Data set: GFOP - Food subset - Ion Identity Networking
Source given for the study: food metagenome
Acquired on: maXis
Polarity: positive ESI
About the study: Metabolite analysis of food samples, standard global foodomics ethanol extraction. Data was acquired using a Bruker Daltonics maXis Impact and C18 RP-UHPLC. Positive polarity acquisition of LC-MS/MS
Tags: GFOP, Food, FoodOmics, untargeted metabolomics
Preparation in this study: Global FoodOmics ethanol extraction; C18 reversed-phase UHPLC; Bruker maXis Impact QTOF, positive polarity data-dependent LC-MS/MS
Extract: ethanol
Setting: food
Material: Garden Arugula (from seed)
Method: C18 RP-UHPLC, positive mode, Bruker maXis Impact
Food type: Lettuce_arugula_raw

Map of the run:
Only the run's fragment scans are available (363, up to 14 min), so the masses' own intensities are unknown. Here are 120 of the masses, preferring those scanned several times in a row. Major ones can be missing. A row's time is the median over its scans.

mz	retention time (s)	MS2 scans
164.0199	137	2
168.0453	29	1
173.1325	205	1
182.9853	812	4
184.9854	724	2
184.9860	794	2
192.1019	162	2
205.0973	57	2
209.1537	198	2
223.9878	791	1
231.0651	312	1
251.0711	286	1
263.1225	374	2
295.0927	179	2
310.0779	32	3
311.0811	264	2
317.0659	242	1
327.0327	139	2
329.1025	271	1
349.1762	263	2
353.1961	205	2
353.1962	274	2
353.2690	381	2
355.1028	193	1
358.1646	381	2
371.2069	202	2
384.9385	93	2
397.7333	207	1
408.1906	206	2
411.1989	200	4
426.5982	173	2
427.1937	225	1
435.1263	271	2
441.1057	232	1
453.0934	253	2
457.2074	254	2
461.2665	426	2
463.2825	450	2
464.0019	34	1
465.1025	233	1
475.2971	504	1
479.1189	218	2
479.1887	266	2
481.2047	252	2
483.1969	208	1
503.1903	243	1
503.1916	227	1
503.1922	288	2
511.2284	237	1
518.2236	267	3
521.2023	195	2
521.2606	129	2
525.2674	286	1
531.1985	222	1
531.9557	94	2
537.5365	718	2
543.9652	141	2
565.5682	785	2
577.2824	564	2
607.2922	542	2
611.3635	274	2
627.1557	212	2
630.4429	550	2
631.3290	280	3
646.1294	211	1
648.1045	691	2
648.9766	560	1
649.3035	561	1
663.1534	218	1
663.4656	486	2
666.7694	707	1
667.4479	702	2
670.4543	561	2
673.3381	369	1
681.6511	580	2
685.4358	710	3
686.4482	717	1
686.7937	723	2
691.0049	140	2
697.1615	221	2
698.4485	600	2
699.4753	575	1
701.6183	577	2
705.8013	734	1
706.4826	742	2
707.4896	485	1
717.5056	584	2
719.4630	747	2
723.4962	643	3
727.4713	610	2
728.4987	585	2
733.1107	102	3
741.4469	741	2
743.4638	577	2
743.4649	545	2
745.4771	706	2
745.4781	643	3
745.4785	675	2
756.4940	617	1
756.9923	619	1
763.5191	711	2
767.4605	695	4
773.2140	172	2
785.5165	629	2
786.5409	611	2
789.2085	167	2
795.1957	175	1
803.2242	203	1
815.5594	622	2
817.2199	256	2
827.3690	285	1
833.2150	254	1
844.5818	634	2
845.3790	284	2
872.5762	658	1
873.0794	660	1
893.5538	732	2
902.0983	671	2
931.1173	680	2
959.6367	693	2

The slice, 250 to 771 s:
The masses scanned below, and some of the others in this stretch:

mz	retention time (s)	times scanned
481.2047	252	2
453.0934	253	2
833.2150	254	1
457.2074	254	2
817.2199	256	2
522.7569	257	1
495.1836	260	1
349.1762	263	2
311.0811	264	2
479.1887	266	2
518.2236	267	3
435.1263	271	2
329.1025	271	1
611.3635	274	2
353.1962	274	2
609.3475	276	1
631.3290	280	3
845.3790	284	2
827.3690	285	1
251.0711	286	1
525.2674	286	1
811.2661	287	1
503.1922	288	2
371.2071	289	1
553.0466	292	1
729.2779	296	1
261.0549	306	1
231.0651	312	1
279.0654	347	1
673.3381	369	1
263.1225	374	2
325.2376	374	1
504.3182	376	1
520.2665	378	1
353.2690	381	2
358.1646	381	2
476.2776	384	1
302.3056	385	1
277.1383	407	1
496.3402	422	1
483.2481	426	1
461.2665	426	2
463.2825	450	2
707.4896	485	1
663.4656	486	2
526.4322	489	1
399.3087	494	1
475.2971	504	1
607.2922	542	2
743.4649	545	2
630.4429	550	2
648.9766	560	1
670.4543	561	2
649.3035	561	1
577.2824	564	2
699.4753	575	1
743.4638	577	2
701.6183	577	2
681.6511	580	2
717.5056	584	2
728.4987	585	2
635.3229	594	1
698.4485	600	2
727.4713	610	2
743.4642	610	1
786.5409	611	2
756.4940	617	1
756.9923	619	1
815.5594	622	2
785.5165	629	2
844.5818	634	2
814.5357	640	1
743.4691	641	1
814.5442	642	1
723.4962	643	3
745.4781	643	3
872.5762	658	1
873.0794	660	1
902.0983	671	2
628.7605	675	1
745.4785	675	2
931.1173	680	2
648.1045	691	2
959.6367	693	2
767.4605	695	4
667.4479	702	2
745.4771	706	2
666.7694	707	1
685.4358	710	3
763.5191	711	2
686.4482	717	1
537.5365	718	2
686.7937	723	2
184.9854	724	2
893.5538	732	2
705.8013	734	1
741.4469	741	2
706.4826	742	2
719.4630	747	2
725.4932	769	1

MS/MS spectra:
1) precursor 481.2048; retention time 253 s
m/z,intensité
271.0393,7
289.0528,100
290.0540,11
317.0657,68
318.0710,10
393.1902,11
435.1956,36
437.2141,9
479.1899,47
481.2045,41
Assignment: The ion is C22H34NaO10+. This scan alone may not settle the call.

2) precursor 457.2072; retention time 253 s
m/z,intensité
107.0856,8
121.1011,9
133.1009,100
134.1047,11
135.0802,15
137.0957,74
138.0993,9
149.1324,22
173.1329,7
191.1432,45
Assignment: The ion is C22H33O10+. Likely class: Fatty Acyls.
Peak assignments: m/z 191.1432 C13H19O+ | m/z 173.1329 C13H17+ | m/z 149.1324 C11H17+ | m/z 137.0957 C9H13O+ | m/z 135.0802 C9H11O+ | m/z 133.1009 C10H13+ | m/z 121.1011 C9H13+ | m/z 107.0856 C8H11+

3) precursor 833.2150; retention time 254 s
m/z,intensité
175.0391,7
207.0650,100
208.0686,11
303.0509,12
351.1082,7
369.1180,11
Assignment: [M+H]+ of C38H40O21; a weak lead is Quercetin 3-(6'''-sinapylglucosyl)(1->2)-galactoside, COc1cc(C=CC(=O)OCC2OC(OC3C(Oc4c(-c5ccc(O)c(O)c5)oc5cc(O)cc(O)c5c4=O)OC(CO)C(O)C3O)C(O)C(O)C2O)cc(OC)c1O or something close to it. Likely class: Flavonoids.
Peak assignments: m/z 369.1180 C17H21O9+ | m/z 351.1082 C17H19O8+ | m/z 303.0509 C15H11O7+ | m/z 207.0650 C11H11O4+ | m/z 175.0391 C10H7O3+
Possible structures for C38H40O21 [M+H]+ (probability): Quercetin 3-(6'''-sinapylglucosyl)(1->2)-galactoside, COc1cc(C=CC(=O)OCC2OC(OC3C(Oc4c(-c5ccc(O)c(O)c5)oc5cc(O)cc(O)c5c4=O)OC(CO)C(O)C3O)C(O)C(O)C2O)cc(OC)c1O: 22% | COc1cc(C=CC(=O)OC2C(OC3C(Oc4c(-c5ccc(O)c(O)c5)oc5cc(O)cc(O)c5c4=O)OC(CO)C(O)C3O)OC(CO)C(O)C2O)cc(OC)c1O (in silico): 4% | COc1cc(C=CC(=O)OCC2OC(Oc3c(-c4ccc(O)c(O)c4)oc4cc(O)cc(O)c4c3=O)C(OC3OC(CO)C(O)C(O)C3O)C(O)C2O)cc(OC)c1O (in silico): 4% | not listed: 70%

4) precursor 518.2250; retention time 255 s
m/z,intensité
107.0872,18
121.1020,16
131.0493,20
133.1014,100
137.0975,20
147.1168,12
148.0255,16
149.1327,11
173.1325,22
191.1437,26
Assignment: By mass alone: 173.1325 C13H17+, 149.1327 C11H17+, 147.1168 C11H15+, 133.1014 C10H13+.

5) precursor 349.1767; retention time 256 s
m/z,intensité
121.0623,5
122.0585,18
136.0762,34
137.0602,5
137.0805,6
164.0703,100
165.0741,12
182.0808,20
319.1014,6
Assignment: Tentative composition C18H25N2O5+.
Peak assignments: m/z 182.0808 C9H12NO3+ | m/z 164.0703 C9H10NO2+ | m/z 137.0602 C8H9O2+ | m/z 136.0762 C8H10NO+

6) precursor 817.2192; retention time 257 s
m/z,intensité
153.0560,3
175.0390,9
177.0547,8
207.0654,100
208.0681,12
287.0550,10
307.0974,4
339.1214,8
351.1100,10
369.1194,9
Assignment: Ion C38H41O20+, likely [M+H]+ of C38H40O20; structure open. Likely class: Flavonoids.
Peak assignments: m/z 307.0974 C19H15O4+ | m/z 287.0550 C15H11O6+ | m/z 207.0654 C11H11O4+ | m/z 177.0547 C10H9O3+ | m/z 175.0390 C10H7O3+
Possible structures for C38H40O20 [M+H]+ (probability): COc1cc(C=CC(=O)OC2C(OC3C(Oc4c(-c5ccc(O)cc5)oc5cc(O)cc(O)c5c4=O)OC(CO)C(O)C3O)OC(CO)C(O)C2O)cc(OC)c1O: 24% | COc1cc(C=CC(=O)OCC2OC(Oc3c(-c4ccc(O)cc4)oc4cc(OC5OC(CO)C(O)C(O)C5O)cc(O)c4c3=O)C(O)C(O)C2O)cc(OC)c1O: 11% | COc1cc(C=CC(=O)OC2C(Oc3c(-c4ccc(OC5OC(CO)C(O)C(O)C5O)cc4)oc4cc(O)cc(O)c4c3=O)OC(CO)C(O)C2O)cc(OC)c1O: 6% | COc1cc(C=CC(=O)OC2C(OC3C(CO)OC(Oc4c(-c5ccc(O)cc5)oc5cc(O)cc(O)c5c4=O)C(O)C3O)OC(CO)C(O)C2O)cc(OC)c1O: 5% | not listed: 54%

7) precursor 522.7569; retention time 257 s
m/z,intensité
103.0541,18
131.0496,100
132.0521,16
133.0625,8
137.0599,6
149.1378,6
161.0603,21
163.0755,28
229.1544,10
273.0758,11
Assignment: By mass alone: 137.0599 C8H9O2+, 103.0541 C8H7+.

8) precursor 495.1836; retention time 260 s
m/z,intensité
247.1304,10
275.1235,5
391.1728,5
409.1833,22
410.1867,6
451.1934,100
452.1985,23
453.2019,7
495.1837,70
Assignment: Ion C22H32NaO11+, likely [M+Na]+ of C22H32O11; structure open.
Peak assignments: m/z 495.1837 precursor | m/z 451.1934 C21H32NaO9+ (loss of CO2) | m/z 409.1833 C19H30NaO8+ (loss of C3H2O3) | m/z 391.1728 C19H28NaO7+ | m/z 247.1304 C13H20NaO3+

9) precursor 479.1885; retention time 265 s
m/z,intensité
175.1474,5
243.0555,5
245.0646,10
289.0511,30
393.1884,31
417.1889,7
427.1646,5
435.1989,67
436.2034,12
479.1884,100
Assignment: Ion C22H32NaO10+, likely [M+Na]+ of C22H32O10; structure open.
Peak assignments: m/z 479.1884 precursor | m/z 435.1989 C21H32NaO8+ (loss of CO2) | m/z 417.1889 C21H30NaO7+ (loss of CH2O3) | m/z 393.1884 C19H30NaO7+ (loss of C3H2O3) | m/z 245.0646 C10H13O7+ | m/z 175.1474 C13H19+
Possible structures for C22H32O10 [M+Na]+ (probability): CC1=CC(=O)CC(C)(C)C1C=CC(C)OC1OC(COC(=O)CC(=O)O)C(O)C(O)C1O (in silico): 19% | not listed: 81%

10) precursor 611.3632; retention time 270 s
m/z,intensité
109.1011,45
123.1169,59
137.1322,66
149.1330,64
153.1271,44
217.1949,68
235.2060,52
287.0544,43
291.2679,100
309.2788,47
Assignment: By mass alone: 153.1271 C10H17O+, 137.1322 C10H17+, 123.1169 C9H15+, 109.1011 C8H13+.

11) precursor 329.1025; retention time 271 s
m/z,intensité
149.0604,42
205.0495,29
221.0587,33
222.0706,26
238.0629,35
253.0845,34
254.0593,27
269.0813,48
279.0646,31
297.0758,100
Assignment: Tentative composition C18H17O6+.

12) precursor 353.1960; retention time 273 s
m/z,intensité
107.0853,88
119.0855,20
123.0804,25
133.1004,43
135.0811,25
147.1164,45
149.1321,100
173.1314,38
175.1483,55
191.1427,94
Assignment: The ion is C19H29O6+.
Peak assignments: m/z 191.1427 C13H19O+ | m/z 175.1483 C13H19+ | m/z 149.1321 C11H17+ | m/z 147.1164 C11H15+ | m/z 135.0811 C9H11O+ | m/z 133.1004 C10H13+ | m/z 123.0804 C8H11O+ | m/z 119.0855 C9H11+ | m/z 107.0853 C8H11+

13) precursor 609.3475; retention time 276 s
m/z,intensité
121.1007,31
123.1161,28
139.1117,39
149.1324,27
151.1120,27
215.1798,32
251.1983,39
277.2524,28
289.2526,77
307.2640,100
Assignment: By mass alone: 151.1120 C10H15O+, 149.1324 C11H17+, 139.1117 C9H15O+.

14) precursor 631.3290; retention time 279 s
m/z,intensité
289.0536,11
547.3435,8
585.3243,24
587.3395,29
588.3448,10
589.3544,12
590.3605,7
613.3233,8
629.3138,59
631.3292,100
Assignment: Neutral losses: CO2 to 587.3395, CH2O2 to 585.3243.

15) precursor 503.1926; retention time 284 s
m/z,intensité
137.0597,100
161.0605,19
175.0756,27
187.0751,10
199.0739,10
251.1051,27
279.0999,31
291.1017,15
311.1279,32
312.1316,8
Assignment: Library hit: Dehydrodiconiferyl alcohol 4-O-beta-D-glucopyranoside; C26H32O11; [M+H-H2O]+; COc1cc(C2Oc3c(OC)cc(C=CCO)cc3C2CO)ccc1OC1OC(CO)C(O)C(O)C1O. A positional isomer or stereoisomer could give the same spectrum.
Peak assignments: m/z 311.1279 C19H19O4+ | m/z 291.1017 C19H15O3+ | m/z 187.0751 C12H11O2+ | m/z 175.0756 C11H11O2+ | m/z 161.0605 C10H9O2+ | m/z 137.0597 C8H9O2+

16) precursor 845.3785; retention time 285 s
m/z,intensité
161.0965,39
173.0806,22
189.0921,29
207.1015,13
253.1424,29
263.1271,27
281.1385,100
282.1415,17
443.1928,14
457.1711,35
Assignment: Ion C38H62NaO19+, likely [M+Na]+ of C38H62O19; structure open. This scan alone may not settle the call.
Peak assignments: m/z 457.1711 C21H29O11+ | m/z 281.1385 C15H21O5+ | m/z 263.1271 C15H19O4+ | m/z 207.1015 C12H15O3+ | m/z 173.0806 C8H13O4+ | m/z 161.0965 C11H13O+

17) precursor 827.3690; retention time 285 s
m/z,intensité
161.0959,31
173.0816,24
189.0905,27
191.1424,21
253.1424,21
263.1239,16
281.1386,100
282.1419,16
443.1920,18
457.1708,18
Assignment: No annotation.

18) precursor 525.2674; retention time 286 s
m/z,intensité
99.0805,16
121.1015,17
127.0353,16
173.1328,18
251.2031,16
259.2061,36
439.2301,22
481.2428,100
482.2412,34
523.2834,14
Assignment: By mass alone: 173.1328 C13H17+, 121.1015 C9H13+, 99.0805 C6H11O+.

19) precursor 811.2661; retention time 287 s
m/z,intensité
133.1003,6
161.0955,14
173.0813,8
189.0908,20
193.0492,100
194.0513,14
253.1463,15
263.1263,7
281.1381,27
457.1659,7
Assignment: Tentative composition C37H47O20+.
Peak assignments: m/z 281.1381 C15H21O5+ | m/z 193.0492 C10H9O4+ | m/z 189.0908 C12H13O2+ | m/z 173.0813 C8H13O4+ | m/z 161.0955 C11H13O+ | m/z 133.1003 C10H13+

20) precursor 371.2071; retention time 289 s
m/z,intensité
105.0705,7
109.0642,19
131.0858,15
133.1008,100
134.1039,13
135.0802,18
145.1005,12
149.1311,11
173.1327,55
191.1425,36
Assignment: Ion C19H31O7+, likely [M+H]+ of C19H30O7; structure open. Likely class: Prenol lipids.
Peak assignments: m/z 191.1425 C13H19O+ | m/z 173.1327 C13H17+ | m/z 145.1005 C11H13+ | m/z 135.0802 C9H11O+ | m/z 133.1008 C10H13+ | m/z 131.0858 C10H11+ | m/z 109.0642 C7H9O+ | m/z 105.0705 C8H9+

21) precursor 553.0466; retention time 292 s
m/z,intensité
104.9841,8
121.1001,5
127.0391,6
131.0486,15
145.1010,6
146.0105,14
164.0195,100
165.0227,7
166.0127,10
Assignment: By mass alone: 145.1010 C11H13+, 127.0391 C6H7O3+.

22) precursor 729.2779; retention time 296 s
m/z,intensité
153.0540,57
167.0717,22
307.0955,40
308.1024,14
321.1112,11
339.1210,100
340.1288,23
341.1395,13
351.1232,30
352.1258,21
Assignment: The ion is C37H45O15+.

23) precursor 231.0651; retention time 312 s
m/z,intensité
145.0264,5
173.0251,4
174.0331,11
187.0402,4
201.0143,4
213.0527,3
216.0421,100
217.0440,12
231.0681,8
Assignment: Tentative composition C13H11O4+. This spectrum alone may not be enough to confirm it.
Peak assignments: m/z 216.0421 C12H8O4+•
Possible structures for C13H10O4 [M+H]+ (probability): 1-(4-methoxyfuro[2,3-f][1]benzofuran-8-yl)ethanone, COc1c2ccoc2c(C(C)=O)c2ccoc12: 7% | Coriandrin, COc1c2ccoc2cc2cc(C)oc(=O)c12: 6% | Visnagin, COc1c2ccoc2cc2oc(C)cc(=O)c12: 3% | not listed: 84%

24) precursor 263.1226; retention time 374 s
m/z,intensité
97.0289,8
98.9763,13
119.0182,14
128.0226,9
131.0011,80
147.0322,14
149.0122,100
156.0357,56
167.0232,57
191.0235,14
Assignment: By mass alone: 97.0289 C5H5O2+.

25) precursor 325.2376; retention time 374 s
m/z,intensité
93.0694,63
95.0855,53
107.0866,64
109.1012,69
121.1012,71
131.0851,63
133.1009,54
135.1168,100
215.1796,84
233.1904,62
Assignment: Likely the lipid MG 16:3 (C19H32O4, [M+H]+).
Peak assignments: m/z 233.1904 C16H25O+ (loss of C3H8O3) | m/z 215.1796 C16H23+ | m/z 135.1168 C10H15+ | m/z 133.1009 C10H13+ | m/z 131.0851 C10H11+ | m/z 121.1012 C9H13+ | m/z 109.1012 C8H13+ | m/z 95.0855 C7H11+ | m/z 93.0694 C7H9+

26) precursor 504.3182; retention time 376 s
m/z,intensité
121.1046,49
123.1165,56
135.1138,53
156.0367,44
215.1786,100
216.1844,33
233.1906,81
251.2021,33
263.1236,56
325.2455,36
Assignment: By mass alone: 123.1165 C9H15+.

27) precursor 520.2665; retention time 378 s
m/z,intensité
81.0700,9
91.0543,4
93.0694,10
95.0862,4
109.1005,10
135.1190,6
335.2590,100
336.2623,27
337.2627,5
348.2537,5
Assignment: The ion is C24H43NO9P+. Likely class: Glycerophospholipids.
Peak assignments: m/z 348.2537 C21H34NO3+ | m/z 335.2590 C21H35O3+ | m/z 109.1005 C8H13+ | m/z 95.0862 C7H11+ | m/z 93.0694 C7H9+ | m/z 81.0700 C6H9+

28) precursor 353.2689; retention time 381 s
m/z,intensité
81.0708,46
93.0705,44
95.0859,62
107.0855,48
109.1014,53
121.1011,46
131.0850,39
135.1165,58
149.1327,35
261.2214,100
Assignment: The ion is C21H37O4+.
Peak assignments: m/z 261.2214 C18H29O+ (loss of C3H8O3) | m/z 149.1327 C11H17+ | m/z 135.1165 C10H15+ | m/z 131.0850 C10H11+ | m/z 121.1011 C9H13+ | m/z 109.1014 C8H13+ | m/z 107.0855 C8H11+ | m/z 95.0859 C7H11+ | m/z 93.0705 C7H9+ | m/z 81.0708 C6H9+

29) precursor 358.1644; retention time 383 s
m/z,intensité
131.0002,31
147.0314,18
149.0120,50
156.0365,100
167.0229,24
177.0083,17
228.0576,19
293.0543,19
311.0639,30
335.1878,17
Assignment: No annotation.

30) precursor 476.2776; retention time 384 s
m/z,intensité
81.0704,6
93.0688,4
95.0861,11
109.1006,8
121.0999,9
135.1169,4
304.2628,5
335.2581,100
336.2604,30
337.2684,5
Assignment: Lipid: LPE 18:3 (C23H42NO7P, [M+H]+).
Peak assignments: m/z 335.2581 C21H35O3+ | m/z 304.2628 C20H34NO+ | m/z 135.1169 C10H15+ | m/z 109.1006 C8H13+ | m/z 95.0861 C7H11+ | m/z 81.0704 C6H9+

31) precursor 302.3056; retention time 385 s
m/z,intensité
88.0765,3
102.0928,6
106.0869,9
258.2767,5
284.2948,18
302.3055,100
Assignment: The ion is C18H40NO2+.
Peak assignments: m/z 302.3055 precursor | m/z 284.2948 C18H38NO+ (loss of H2O)

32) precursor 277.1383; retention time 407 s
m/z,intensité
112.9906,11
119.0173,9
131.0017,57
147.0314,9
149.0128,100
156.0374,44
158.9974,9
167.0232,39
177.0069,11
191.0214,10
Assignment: Likely calcium adduct ion: CaC11H27NO2S+.

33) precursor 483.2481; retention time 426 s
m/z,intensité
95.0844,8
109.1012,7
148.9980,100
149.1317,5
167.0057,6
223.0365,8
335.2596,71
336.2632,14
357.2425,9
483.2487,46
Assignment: Ion C23H41NaO7P+, likely [M+Na]+ of C23H41O7P; structure open. Likely class: Glycerophospholipids.
Peak assignments: m/z 483.2487 precursor | m/z 149.1317 C11H17+ | m/z 148.9980 C2H7NaO4P+ | m/z 109.1012 C8H13+
Possible structures for C23H41O7P [M+Na]+ (probability): CCC=CCC=CCC=CCCCCCCCC(=O)OCC(O)COP(=O)(O)OCC: 43% | CCC=CCC=CCC=CCCCCCCCC(=O)OC(CO)COP(=O)(O)OCC (in silico): 3% | not listed: 54%

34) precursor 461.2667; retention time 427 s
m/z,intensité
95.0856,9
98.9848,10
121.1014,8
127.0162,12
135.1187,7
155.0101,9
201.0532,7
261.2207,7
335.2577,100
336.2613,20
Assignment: Comes out with scan 33, and the two masses fit one molecule, C23H41O7P, as [M+Na]+ there and [M+H]+ here. So this ion is probably C23H42O7P+.
Peak assignments: m/z 335.2577 C21H35O3+ | m/z 261.2207 C18H29O+ | m/z 201.0532 C5H14O6P+ | m/z 155.0101 C3H8O5P+ | m/z 127.0162 C2H8O4P+ | m/z 121.1014 C9H13+ | m/z 98.9848 H4O4P+ | m/z 95.0856 C7H11+
Possible structures for C23H41O7P [M+H]+ (probability): CCC=CCC=CCC=CCCCCCCCC(=O)OCC(O)COP(=O)(O)OCC: 44% | CCC=CCC=CCC=CCCCCCCCC(=O)OC(CO)COP(=O)(O)OCC (in silico): 4% | not listed: 52%

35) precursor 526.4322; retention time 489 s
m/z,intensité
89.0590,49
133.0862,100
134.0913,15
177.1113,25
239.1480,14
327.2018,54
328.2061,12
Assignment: Ion C27H60NO8+, likely [M+NH4]+ of C27H56O8; structure open. Likely class: Organooxygen compounds.
Peak assignments: m/z 327.2018 C14H31O8+ | m/z 239.1480 C10H23O6+
Possible structures for C27H56O8 [M+NH4]+ (probability): CCCCCCCCCCCCCOCCOCCOCCOCCOCCOCCOCCO: 19% | CCCCCCCCCCCC(C)OCCOCCOCCOCCOCCOCCOCCO (in silico): 10% | not listed: 71%

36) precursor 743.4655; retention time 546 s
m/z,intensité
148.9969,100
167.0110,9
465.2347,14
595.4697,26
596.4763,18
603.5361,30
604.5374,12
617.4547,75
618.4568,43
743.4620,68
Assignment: Tentative composition C41H69NaO8P+.
Peak assignments: m/z 743.4620 precursor | m/z 596.4763 C37H65NaO4+• | m/z 595.4697 C37H64NaO4+ | m/z 148.9969 C2H7NaO4P+

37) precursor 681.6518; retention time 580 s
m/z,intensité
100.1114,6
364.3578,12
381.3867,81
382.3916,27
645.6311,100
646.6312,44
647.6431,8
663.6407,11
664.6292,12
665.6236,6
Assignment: [M+H]+ of C42H84N2O4; a weak lead is CCCCCCC(O)CCCCCCCCCCC(=O)NCCCCCCNC(=O)CCCCCCCCCCC(O)CCCCCC or something close to it. Likely class: Fatty Acyls.
Peak assignments: m/z 663.6407 C42H83N2O3+ (loss of H2O) | m/z 645.6311 C42H81N2O2+ (loss of 2 H2O) | m/z 364.3578 C24H46NO+ | m/z 100.1114 C6H14N+

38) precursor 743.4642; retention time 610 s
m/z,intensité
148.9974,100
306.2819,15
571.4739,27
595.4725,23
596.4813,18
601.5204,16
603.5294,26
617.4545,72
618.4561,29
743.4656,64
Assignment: Tentative composition C41H69NaO8P+.
Peak assignments: m/z 743.4656 precursor | m/z 601.5204 C39H69O4+ | m/z 596.4813 C39H64O4+• | m/z 595.4725 C39H63O4+ | m/z 148.9974 C2H7NaO4P+

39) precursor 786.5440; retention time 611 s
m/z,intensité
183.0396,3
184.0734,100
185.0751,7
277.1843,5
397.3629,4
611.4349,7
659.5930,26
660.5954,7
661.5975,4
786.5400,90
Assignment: Tentative composition C46H77NO7P+. This ion alone may not settle the call.
Peak assignments: m/z 786.5400 precursor | m/z 184.0734 C5H15NO4P+

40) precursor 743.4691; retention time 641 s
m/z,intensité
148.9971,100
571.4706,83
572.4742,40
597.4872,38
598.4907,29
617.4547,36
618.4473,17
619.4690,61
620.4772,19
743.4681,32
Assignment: Unknown.

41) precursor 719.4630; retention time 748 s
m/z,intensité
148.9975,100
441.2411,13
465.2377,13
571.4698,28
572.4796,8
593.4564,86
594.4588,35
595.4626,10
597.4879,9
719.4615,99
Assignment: Ion C39H69NaO8P+, likely [M+Na]+ of C39H69O8P; structure open. Likely class: Glycerophospholipids.
Peak assignments: m/z 719.4615 precursor | m/z 571.4698 C35H64NaO4+ | m/z 465.2377 C23H39NaO6P+ | m/z 441.2411 C23H38O6P+ | m/z 148.9975 C2H7NaO4P+

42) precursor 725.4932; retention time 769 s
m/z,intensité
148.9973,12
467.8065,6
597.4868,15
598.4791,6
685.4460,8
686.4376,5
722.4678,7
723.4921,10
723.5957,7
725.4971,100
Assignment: Tentative composition C41H72O8P+. The selected precursor is its M+2 isotope peak.

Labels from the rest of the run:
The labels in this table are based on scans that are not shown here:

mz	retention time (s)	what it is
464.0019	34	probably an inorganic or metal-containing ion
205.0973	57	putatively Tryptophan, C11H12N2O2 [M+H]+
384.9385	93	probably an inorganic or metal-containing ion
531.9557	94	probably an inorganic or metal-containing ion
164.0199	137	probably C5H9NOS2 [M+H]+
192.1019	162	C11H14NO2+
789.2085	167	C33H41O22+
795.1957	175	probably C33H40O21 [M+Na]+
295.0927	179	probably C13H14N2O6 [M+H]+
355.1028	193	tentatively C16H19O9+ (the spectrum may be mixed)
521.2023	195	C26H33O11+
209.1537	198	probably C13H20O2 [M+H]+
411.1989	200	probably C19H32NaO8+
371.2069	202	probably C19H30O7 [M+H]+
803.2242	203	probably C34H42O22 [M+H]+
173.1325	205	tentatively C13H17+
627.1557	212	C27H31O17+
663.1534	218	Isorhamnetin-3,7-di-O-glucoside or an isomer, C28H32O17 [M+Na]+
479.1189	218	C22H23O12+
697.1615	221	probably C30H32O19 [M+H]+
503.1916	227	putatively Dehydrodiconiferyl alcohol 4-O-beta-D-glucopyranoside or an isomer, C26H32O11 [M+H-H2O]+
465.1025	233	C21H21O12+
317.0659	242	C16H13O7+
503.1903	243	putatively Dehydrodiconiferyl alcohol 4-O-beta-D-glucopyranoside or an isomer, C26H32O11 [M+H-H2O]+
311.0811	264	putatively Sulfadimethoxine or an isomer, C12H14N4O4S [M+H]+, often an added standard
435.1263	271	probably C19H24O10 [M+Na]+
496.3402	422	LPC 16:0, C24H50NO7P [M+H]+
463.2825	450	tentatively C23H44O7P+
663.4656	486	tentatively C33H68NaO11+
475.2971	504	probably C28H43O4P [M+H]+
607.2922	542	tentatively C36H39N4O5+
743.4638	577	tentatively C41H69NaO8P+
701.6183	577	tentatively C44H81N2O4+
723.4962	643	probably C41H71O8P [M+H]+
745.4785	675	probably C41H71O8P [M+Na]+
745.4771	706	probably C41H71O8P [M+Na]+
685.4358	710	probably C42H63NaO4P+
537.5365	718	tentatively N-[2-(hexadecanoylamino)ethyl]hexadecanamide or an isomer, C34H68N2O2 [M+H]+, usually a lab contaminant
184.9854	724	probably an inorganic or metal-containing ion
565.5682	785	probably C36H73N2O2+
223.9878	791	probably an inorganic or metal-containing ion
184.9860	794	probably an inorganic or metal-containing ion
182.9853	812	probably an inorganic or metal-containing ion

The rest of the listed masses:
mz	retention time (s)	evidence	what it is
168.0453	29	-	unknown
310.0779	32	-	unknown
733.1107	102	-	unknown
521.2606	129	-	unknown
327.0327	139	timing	probably [2M+H]+ of the molecule that gives 164.0199 (C5H9NOS2)
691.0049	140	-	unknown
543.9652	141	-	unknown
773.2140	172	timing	probably [M+H]+ of the molecule that gives 795.1957 (C33H40O21)
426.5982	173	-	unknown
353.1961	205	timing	probably [M+H-H2O]+ of the molecule that gives 371.2069 (C19H30O7)
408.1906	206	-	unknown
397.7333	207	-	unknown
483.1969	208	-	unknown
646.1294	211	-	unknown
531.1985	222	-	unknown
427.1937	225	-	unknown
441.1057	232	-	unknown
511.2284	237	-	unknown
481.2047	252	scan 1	probably C22H34NaO10+
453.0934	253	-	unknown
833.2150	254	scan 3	tentatively Quercetin 3-(6'''-sinapylglucosyl)(1->2)-galactoside or an isomer, C38H40O21 [M+H]+
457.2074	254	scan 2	C22H33O10+
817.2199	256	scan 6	probably C38H40O20 [M+H]+
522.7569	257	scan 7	unknown
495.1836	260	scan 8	probably C22H32O11 [M+Na]+
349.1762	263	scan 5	tentatively C18H25N2O5+
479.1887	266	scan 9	probably C22H32O10 [M+Na]+
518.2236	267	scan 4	unknown
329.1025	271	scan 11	tentatively C18H17O6+
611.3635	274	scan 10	unknown
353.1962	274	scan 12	C19H29O6+
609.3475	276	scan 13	unknown
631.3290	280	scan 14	unknown
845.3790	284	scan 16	probably C38H62O19 [M+Na]+
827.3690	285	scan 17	unknown
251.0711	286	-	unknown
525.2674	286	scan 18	unknown
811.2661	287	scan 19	tentatively C37H47O20+
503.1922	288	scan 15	putatively Dehydrodiconiferyl alcohol 4-O-beta-D-glucopyranoside or an isomer, C26H32O11 [M+H-H2O]+
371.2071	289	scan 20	probably C19H30O7 [M+H]+
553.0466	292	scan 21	unknown
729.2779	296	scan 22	probably C37H45O15+
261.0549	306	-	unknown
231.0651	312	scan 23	tentatively C13H11O4+
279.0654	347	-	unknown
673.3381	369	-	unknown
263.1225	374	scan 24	unknown
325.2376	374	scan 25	likely MG 16:3, C19H32O4 [M+H]+
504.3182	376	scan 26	unknown
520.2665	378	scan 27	C24H43NO9P+
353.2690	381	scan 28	C21H37O4+
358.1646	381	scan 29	unknown
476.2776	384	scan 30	LPE 18:3, C23H42NO7P [M+H]+
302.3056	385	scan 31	C18H40NO2+
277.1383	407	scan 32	probably a calcium adduct ion
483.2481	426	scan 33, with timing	probably [M+Na]+ of the molecule that gives 461.2665 (C23H41O7P)
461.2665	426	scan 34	probably C23H41O7P [M+H]+
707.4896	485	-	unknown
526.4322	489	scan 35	probably C27H56O8 [M+NH4]+
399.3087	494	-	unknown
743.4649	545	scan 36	tentatively C41H69NaO8P+
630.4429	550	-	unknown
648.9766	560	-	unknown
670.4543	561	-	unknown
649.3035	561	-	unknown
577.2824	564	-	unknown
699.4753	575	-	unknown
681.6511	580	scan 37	tentatively CCCCCCC(O)CCCCCCCCCCC(=O)NCCCCCCNC(=O)CCCCCCCCCCC(O)CCCCCC or an isomer, C42H84N2O4 [M+H]+, usually a lab contaminant
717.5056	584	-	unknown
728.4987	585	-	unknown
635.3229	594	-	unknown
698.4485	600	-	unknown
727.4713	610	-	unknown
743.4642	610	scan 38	tentatively C41H69NaO8P+
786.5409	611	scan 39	tentatively C46H77NO7P+
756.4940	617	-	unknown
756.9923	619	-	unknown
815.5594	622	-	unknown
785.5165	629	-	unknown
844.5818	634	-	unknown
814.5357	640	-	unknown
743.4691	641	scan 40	unknown
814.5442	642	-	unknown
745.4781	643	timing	probably [M+Na]+ of the molecule that gives 723.4962 (C41H71O8P)
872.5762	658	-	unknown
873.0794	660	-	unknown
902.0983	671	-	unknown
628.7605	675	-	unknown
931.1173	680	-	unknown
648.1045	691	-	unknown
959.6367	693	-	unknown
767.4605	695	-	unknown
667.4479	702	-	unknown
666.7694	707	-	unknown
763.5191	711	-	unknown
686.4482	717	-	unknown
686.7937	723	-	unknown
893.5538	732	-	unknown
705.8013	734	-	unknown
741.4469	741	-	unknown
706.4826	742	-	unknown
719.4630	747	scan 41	probably C39H69O8P [M+Na]+
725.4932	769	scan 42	perhaps an isotope peak of C41H72O8P+

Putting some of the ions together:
- At 137 s, 2 masses probably come from one molecule, C5H9NOS2: 164.0199 [M+H]+ and 327.0327 [2M+H]+.
- At 175 s, 2 masses probably come from one molecule, C33H40O21: 795.1957 [M+Na]+ and 773.2140 [M+H]+.
- At 202 s, 2 masses probably come from one molecule, C19H30O7: 371.2069 [M+H]+ and 353.1961 [M+H-H2O]+.
- At 426 s, 2 masses probably come from one molecule, C23H41O7P: 461.2665 [M+H]+ and 483.2481 [M+Na]+.
- At 643 s, 2 masses probably come from one molecule, C41H71O8P: 723.4962 [M+H]+ and 745.4781 [M+Na]+.